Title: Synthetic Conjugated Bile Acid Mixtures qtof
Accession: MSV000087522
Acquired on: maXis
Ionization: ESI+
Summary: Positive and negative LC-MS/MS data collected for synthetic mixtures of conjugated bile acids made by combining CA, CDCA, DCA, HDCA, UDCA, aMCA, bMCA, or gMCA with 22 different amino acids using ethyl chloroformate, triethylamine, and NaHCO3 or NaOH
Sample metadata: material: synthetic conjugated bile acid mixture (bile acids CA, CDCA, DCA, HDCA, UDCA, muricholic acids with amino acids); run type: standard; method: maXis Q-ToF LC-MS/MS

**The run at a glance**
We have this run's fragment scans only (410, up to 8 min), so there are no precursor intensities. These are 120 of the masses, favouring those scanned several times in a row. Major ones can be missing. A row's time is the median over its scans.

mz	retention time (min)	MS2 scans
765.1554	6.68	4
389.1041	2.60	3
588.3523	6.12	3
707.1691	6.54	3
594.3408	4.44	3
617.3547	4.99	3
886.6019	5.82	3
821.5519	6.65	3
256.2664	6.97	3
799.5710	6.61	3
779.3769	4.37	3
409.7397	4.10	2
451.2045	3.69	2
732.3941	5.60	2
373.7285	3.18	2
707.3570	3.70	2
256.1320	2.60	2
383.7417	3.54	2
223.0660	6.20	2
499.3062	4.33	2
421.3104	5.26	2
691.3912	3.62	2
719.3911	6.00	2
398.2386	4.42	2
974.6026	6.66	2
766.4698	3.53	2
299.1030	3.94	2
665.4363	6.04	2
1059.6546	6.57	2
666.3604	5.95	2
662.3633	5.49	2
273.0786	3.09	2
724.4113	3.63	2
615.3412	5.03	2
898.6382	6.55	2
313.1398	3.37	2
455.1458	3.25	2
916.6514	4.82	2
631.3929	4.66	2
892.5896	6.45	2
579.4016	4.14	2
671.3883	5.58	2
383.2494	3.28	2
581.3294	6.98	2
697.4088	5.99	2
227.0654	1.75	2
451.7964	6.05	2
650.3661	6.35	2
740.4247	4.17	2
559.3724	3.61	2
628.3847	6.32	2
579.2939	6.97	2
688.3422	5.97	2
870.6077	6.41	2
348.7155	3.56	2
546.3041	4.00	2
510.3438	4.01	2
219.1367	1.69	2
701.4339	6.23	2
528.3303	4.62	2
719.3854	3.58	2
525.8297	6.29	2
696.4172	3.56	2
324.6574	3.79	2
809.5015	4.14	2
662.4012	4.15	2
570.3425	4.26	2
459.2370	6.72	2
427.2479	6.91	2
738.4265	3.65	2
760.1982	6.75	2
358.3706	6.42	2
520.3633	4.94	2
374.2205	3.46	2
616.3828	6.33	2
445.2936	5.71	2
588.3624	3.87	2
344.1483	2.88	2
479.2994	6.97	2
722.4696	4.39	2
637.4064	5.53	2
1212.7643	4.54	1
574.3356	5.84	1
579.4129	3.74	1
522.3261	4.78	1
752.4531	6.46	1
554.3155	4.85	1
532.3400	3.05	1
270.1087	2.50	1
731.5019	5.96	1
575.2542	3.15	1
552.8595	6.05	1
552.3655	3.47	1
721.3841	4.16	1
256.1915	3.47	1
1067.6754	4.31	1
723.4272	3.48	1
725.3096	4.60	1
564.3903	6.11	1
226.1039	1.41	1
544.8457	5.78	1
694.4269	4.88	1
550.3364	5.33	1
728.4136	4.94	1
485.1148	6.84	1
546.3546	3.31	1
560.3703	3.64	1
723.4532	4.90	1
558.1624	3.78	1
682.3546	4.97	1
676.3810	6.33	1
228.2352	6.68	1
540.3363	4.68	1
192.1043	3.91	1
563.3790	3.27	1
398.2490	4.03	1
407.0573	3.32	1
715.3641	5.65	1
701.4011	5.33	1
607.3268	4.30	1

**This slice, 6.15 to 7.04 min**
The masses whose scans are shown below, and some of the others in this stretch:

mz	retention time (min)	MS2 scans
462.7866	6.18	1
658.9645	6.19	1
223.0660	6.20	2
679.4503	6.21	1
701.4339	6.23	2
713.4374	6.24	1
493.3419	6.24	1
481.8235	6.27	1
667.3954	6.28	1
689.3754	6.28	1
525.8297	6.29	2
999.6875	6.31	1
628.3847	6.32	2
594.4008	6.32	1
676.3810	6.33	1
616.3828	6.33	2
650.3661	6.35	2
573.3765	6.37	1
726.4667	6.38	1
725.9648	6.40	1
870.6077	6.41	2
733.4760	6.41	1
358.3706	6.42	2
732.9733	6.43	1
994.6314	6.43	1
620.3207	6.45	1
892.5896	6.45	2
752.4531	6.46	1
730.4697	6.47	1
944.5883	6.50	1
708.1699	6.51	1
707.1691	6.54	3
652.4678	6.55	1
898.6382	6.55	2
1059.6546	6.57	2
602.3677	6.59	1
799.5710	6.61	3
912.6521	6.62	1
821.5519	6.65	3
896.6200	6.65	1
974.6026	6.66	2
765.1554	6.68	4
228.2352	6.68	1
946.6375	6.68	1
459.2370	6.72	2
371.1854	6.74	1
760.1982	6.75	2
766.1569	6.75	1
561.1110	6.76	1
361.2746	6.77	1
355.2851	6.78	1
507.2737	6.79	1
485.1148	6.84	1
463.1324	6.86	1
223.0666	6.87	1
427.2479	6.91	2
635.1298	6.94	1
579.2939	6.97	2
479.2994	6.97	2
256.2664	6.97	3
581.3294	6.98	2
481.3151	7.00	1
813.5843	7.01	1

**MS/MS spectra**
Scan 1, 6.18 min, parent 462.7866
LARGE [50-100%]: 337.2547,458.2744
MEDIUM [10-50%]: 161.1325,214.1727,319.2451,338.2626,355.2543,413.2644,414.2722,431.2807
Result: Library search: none. Formula: undetermined.

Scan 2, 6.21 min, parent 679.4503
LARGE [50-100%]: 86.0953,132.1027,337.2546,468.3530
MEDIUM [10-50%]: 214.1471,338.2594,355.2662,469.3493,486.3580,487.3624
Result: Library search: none. Formula: undetermined.

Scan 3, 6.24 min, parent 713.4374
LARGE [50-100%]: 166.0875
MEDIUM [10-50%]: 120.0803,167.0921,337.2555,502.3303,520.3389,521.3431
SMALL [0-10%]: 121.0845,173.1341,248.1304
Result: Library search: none. Formula: undetermined. Low-mass fragments fit 173.1341 C13H17+.

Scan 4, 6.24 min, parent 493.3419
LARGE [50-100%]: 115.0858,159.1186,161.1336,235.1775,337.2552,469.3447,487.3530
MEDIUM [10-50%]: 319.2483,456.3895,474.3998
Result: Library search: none. Formula: undetermined. Low-mass fragments fit 161.1336 C12H17+, 159.1186 C12H15+.

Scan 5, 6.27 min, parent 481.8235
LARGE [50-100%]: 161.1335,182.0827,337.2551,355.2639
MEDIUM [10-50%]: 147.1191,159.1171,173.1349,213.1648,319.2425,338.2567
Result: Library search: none. Formula: undetermined. Low-mass fragments fit 161.1335 C12H17+, 159.1171 C12H15+.

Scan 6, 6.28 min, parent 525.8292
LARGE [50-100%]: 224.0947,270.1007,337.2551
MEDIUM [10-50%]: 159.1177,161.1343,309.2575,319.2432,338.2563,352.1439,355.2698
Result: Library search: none. Formula: undetermined. Low-mass fragments fit 161.1343 C12H17+, 159.1177 C12H15+.

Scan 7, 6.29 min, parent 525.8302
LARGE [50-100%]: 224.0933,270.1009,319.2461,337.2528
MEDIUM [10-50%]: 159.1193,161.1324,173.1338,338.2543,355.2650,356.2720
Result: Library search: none. Formula: undetermined. Low-mass fragments fit 173.1338 C13H17+.

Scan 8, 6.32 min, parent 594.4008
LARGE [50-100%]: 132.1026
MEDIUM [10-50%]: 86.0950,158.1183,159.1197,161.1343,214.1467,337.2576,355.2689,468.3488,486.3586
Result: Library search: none. Formula: undetermined. Low-mass fragments fit 161.1343 C12H17+.

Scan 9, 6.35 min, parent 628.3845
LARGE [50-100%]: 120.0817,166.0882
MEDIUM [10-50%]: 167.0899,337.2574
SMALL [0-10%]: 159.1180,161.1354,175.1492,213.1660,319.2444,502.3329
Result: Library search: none. Formula: undetermined. Low-mass fragments fit 166.0882 C9H12NO2+, 159.1180 C12H15+, 120.0817 C8H10N+. Often a marker: 120.0817 (phenylalanine immonium); isomers are possible.

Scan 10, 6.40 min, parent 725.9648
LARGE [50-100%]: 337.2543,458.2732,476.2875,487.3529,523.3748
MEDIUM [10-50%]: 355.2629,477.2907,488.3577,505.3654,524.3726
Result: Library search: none. Formula: undetermined.

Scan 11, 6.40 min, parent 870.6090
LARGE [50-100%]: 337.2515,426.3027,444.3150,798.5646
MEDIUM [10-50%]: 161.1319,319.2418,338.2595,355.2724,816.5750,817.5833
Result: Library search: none. Formula: undetermined.

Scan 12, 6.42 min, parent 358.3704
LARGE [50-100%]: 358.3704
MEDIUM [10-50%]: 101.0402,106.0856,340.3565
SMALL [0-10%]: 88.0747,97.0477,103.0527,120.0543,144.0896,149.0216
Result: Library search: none. Formula: undetermined. Low-mass fragments fit 101.0402 C8H5+.

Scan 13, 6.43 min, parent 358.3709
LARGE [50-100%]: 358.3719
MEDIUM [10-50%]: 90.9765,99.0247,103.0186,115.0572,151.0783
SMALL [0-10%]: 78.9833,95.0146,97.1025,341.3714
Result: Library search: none. Formula: undetermined. Low-mass fragments fit 97.1025 C7H13+.

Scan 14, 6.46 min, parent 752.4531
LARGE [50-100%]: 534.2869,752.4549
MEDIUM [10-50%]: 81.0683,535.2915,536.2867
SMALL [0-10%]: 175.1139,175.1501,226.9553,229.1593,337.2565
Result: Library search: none. Formula: undetermined.

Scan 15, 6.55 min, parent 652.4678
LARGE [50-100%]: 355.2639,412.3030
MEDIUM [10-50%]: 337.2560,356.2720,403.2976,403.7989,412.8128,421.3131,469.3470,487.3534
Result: Ion formula probably C39H62N3O5+. (p = 0.60).
Possible structures for C39H58N2O5 [M+NH4]+ (probability):
eldacimibe, CCCCCCN(Cc1ccc(CC(C)(C)C)cc1)C(Nc1cc(C(C)(C)C)c(O)c(C(C)(C)C)c1)=C1C(=O)OC(C)(C)OC1=O, p=47%
none of these, p=53%
Fragment ions:
487.3534 = C29H47N2O4+ loss of C10H15NO
469.3470 = C29H45N2O3+ loss of C10H17NO2
421.3131 = C29H41O2+
403.2976 = C24H39N2O3+
356.2720 = C22H34N3O+
337.2560 = C24H33O+

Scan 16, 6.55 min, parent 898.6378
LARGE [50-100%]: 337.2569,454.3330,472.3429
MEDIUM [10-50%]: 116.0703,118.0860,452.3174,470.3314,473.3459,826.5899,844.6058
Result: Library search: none. Formula: undetermined. Losses from the precursor: 3 H2O to 844.6058. Low-mass fragments fit 118.0860 C5H12NO2+, 116.0703 C5H10NO2+.

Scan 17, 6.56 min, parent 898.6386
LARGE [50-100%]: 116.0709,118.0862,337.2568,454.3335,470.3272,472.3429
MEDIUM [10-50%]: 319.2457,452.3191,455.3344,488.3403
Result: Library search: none. Formula: undetermined. Low-mass fragments fit 118.0862 C5H12NO2+, 116.0709 C5H10NO2+.

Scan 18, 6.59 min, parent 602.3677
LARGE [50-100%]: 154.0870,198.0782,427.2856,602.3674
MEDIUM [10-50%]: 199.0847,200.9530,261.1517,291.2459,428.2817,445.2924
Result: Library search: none. Formula: undetermined.

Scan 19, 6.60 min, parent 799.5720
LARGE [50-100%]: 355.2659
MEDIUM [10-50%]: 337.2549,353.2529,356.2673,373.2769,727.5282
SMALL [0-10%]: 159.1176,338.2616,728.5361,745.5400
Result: [M+H]+ of C48H78O9; a weak lead is CC(CCC(=O)OC1CCC2(C)C(C1)CC(O)C1C2CC(O)C2(C)C(C(C)CCC(=O)O)CCC12)C1CCC2C3C(O)CC4CC(O)CCC4(C)C3CC(O)C12C or something close to it. (p = 0.51).
Possible structures for C48H78O9 [M+H]+ (probability):
CC(CCC(=O)OC1CCC2(C)C(C1)CC(O)C1C2CC(O)C2(C)C(C(C)CCC(=O)O)CCC12)C1CCC2C3C(O)CC4CC(O)CCC4(C)C3CC(O)C12C, p=38%
CC(CCC(=O)OC(=O)CCC(C)C1CCC2C3C(O)CC4CC(O)CCC4(C)C3CC(O)C12C)C1CCC2C3C(O)CC4CC(O)CCC4(C)C3CC(O)C12C, p=32%
none of these, p=30%
Fragment ions:
745.5400 = C48H73O6+ loss of 3 H2O
373.2769 = C24H37O3+
355.2659 = C24H35O2+
337.2549 = C24H33O+
159.1176 = C12H15+

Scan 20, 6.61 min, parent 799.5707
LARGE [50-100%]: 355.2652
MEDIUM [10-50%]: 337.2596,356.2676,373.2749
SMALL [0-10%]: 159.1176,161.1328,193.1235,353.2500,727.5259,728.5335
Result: [M+H]+ of C48H78O9; a weak lead is CC(CCC(=O)OC1CCC2(C)C(C1)CC(O)C1C2CC(O)C2(C)C(C(C)CCC(=O)O)CCC12)C1CCC2C3C(O)CC4CC(O)CCC4(C)C3CC(O)C12C or something close to it. (p = 0.51).
Possible structures for C48H78O9 [M+H]+ (probability):
CC(CCC(=O)OC1CCC2(C)C(C1)CC(O)C1C2CC(O)C2(C)C(C(C)CCC(=O)O)CCC12)C1CCC2C3C(O)CC4CC(O)CCC4(C)C3CC(O)C12C, p=38%
CC(CCC(=O)OC(=O)CCC(C)C1CCC2C3C(O)CC4CC(O)CCC4(C)C3CC(O)C12C)C1CCC2C3C(O)CC4CC(O)CCC4(C)C3CC(O)C12C, p=32%
none of these, p=30%
Fragment ions:
373.2749 = C24H37O3+
355.2652 = C24H35O2+
353.2500 = C24H33O2+
337.2596 = C17H37O6+
193.1235 = C12H17O2+
161.1328 = C12H17+
159.1176 = C12H15+

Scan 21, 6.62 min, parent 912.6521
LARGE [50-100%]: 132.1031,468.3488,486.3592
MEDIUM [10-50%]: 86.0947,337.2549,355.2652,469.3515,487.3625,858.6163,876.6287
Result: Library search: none. Formula: undetermined. Low-mass fragments fit 132.1031 C6H14NO2+.

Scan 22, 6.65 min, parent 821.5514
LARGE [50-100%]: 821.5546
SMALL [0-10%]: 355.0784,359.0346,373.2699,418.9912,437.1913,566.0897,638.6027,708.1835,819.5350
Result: Elutes with scan 19, and together they fit one molecule, C48H78O9, as [M+H]+ there and [M+Na]+ here. That would make the ion C48H78NaO9+.

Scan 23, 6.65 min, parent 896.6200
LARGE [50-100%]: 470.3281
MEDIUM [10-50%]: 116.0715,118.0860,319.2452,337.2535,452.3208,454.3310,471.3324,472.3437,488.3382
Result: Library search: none. Formula: undetermined. Low-mass fragments fit 118.0860 C5H12NO2+, 116.0715 C5H10NO2+.

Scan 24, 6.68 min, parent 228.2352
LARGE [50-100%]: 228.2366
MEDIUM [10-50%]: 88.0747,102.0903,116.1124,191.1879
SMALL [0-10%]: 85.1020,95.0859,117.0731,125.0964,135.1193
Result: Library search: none. Formula: undetermined.

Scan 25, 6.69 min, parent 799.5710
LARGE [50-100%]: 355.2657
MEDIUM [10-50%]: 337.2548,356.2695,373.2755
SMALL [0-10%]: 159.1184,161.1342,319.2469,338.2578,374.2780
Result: Ion formula probably C48H79O9+. This scan alone may not settle the call. (p = 0.80).
Fragment ions:
373.2755 = C24H37O3+
355.2657 = C24H35O2+
337.2548 = C24H33O+
161.1342 = C12H17+
159.1184 = C12H15+

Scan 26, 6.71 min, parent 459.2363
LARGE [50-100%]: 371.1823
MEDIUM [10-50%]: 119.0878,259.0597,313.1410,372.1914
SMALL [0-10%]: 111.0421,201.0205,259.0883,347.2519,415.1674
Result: Ion formula probably C24H36NaO7+.

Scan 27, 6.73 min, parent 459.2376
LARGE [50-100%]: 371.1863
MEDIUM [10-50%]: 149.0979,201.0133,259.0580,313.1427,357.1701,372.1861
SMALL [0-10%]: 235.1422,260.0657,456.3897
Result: Ion formula probably C24H36NaO7+. This scan alone may not settle the call. (p = 0.73).
Fragment ions:
313.1427 = C17H22NaO4+ loss of C7H14O3
259.0580 = C12H12NaO5+
149.0979 = C10H13O+

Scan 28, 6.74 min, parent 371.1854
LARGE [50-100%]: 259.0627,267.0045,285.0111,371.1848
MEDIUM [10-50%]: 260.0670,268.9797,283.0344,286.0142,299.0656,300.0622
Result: Ion formula probably C22H27O5+. Some main peaks are unassigned, so the spectrum may be mixed.

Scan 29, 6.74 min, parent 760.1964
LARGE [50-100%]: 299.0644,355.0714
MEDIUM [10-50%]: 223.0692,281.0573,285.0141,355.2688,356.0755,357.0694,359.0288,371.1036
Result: Reads as siloxane background ion. (p = 0.95)

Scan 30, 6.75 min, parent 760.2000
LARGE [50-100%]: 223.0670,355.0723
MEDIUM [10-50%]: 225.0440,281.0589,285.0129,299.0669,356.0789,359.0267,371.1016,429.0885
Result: Reads as siloxane background ion. This scan alone may not settle the call. (p = 0.93)

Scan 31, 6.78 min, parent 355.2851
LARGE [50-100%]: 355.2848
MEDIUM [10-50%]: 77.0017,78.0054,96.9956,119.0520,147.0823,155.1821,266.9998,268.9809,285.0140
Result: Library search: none. Formula: undetermined.

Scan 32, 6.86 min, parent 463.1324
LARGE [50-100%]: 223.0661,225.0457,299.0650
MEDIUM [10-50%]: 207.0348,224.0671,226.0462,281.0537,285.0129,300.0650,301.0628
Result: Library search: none. Formula: undetermined.

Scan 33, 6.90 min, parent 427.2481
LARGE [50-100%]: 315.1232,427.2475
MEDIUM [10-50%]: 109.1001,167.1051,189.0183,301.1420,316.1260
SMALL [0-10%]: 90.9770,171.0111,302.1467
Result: Ion C24H36NaO5+, likely [M+Na]+ of C24H36O5; structure open. (p = 0.91).
Possible structures for C24H36O5 [M+Na]+ (probability):
CCCCC(CC)COC(=O)c1ccccc1C(=O)OCC(CC)CCC(C)=O (in silico), p=8%
2-O-octanoyl 1-O-octyl benzene-1,2-dicarboxylate, CCCCCCCCOC(=O)c1ccccc1C(=O)OC(=O)CCCCCCC, p=5%
none of these, p=87%
Fragment ions:
427.2475 = C24H36NaO5+ precursor
315.1232 = C16H20NaO5+ loss of C8H16
301.1420 = C16H22NaO4+ loss of C8H14O
167.1051 = C8H16NaO2+

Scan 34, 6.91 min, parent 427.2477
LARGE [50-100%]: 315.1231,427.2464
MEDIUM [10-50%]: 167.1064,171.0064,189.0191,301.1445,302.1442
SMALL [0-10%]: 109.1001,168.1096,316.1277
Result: Ion formula probably C24H36NaO5+. This scan alone may not settle the call. (p = 0.89).
Possible structures for C24H36O5 [M+Na]+ (probability):
2-O-octanoyl 1-O-octyl benzene-1,2-dicarboxylate, CCCCCCCCOC(=O)c1ccccc1C(=O)OC(=O)CCCCCCC, p=16%
none of these, p=84%
Fragment ions:
427.2464 = C24H36NaO5+ precursor
315.1231 = C16H20NaO5+ loss of C8H16

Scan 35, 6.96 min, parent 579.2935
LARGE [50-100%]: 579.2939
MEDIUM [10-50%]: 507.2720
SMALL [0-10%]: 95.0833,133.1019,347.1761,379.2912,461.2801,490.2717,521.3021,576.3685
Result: Ion formula probably C32H44NaO8+. (p = 0.86).
Fragment ions:
579.2939 = C32H44NaO8+ precursor
507.2720 = C29H40NaO6+ loss of C3H4O2
133.1019 = C10H13+

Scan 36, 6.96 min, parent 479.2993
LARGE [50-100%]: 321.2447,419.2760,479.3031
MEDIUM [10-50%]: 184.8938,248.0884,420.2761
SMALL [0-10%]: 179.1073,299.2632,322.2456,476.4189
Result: Ion formula probably C25H44NaO7+. This scan alone may not settle the call.

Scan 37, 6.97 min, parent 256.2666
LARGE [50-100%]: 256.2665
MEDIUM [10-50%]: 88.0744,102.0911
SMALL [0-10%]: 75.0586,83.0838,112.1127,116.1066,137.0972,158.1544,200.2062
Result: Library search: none. Formula: undetermined.

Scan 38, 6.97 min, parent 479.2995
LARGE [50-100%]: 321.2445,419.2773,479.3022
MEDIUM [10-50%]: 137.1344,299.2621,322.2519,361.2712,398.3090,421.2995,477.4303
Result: Ion C25H44NaO7+, likely [M+Na]+ of C25H44O7; structure open. This scan alone may not settle the call. (p = 0.90).
Fragment ions:
479.3022 = C25H44NaO7+ precursor
421.2995 = C25H41O5+
419.2773 = C23H40NaO5+ loss of C2H4O2
361.2712 = C21H38NaO3+ loss of C4H6O4
322.2519 = C20H34O3+•
321.2445 = C20H33O3+ loss of C5H11NaO4

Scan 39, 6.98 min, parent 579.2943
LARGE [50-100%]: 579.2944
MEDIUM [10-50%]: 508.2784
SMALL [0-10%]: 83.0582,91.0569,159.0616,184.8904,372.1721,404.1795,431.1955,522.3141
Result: Ion formula probably C32H44NaO8+. This scan alone may not settle the call.

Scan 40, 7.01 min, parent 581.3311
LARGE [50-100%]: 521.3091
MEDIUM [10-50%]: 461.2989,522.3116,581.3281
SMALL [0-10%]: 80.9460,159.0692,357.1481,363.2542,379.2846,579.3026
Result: Ion C29H50NaO10+, likely [M+Na]+ of C29H50O10; structure open. This scan alone may not settle the call. (p = 0.92).
Fragment ions:
581.3281 = C29H50NaO10+ precursor
521.3091 = C27H46NaO8+ loss of C2H4O2

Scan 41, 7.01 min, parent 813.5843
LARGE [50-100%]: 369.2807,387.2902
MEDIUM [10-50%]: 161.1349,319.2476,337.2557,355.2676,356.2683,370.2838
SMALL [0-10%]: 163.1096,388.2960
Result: Ion formula probably C49H81O9+. This scan alone may not settle the call. (p = 0.70).
Possible structures for C49H80O9 [M+H]+ (probability):
COC(=O)CCC(C)C1CCC2C3C(O)CC4CC(OC(=O)CCC(C)C5CCC6C7C(O)CC8CC(O)CCC8(C)C7CC(O)C56C)CCC4(C)C3CC(O)C12C, p=25%
CCCC(C)C1CCC2C3C(O)CC4(C(=O)OC5CCC6(C)C(C5)CC(O)C5C6CC(O)C6(C)C(C(C)CCC(=O)O)CCC56)CC(O)CCC4(C)C3CC(O)C12C, p=17%
none of these, p=58%
Fragment ions:
387.2902 = C25H39O3+
369.2807 = C25H37O2+
337.2557 = C24H33O+

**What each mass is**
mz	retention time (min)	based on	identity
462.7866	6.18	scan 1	unknown
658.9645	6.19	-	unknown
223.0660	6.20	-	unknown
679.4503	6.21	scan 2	unknown
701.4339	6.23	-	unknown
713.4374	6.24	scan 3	unknown
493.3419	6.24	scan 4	unknown
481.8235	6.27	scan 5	unknown
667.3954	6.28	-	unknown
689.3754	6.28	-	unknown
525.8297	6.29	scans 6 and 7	unknown
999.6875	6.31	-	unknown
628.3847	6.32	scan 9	unknown
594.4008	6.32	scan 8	unknown
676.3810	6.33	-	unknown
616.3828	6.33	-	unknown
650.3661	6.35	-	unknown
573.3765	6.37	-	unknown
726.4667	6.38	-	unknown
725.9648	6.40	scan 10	unknown
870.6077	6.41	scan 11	unknown
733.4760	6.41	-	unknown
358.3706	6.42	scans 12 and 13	unknown
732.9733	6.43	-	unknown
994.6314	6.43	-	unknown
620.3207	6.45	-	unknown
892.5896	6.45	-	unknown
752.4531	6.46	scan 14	unknown
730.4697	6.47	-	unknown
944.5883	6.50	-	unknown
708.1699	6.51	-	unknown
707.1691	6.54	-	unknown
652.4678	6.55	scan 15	tentatively C39H62N3O5+
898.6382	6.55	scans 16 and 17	unknown
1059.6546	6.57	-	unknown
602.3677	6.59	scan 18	unknown
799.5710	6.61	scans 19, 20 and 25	tentatively CC(CCC(=O)OC1CCC2(C)C(C1)CC(O)C1C2CC(O)C2(C)C(C(C)CCC(=O)O)CCC12)C1CCC2C3C(O)CC4CC(O)CCC4(C)C3CC(O)C12C or an isomer, C48H78O9 [M+H]+
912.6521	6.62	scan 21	unknown
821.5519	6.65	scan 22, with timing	probably [M+Na]+ of the molecule that gives 799.5710 (C48H78O9)
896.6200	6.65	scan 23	unknown
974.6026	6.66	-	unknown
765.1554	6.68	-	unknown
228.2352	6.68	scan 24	unknown
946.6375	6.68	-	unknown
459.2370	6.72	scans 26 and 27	tentatively C24H36NaO7+
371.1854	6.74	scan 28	tentatively C22H27O5+ (the spectrum may be mixed)
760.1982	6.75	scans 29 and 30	probably a siloxane background ion
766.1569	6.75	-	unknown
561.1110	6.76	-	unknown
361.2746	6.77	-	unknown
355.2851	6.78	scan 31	unknown
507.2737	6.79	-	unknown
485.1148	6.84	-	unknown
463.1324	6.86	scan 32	unknown
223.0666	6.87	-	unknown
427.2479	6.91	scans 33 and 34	probably C24H36O5 [M+Na]+
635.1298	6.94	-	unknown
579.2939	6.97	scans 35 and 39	tentatively C32H44NaO8+
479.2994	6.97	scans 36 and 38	probably C25H44O7 [M+Na]+
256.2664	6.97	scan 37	unknown
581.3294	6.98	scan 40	probably C29H50O10 [M+Na]+
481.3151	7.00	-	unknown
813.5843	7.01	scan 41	tentatively C49H81O9+

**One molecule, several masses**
- At 6.61 min, 2 masses probably come from one molecule, tentatively CC(CCC(=O)OC1CCC2(C)C(C1)CC(O)C1C2CC(O)C2(C)C(C(C)CCC(=O)O)CCC12)C1CCC2C3C(O)CC4CC(O)CCC4(C)C3CC(O)C12C or an isomer (C48H78O9): 799.5710 [M+H]+ and 821.5519 [M+Na]+.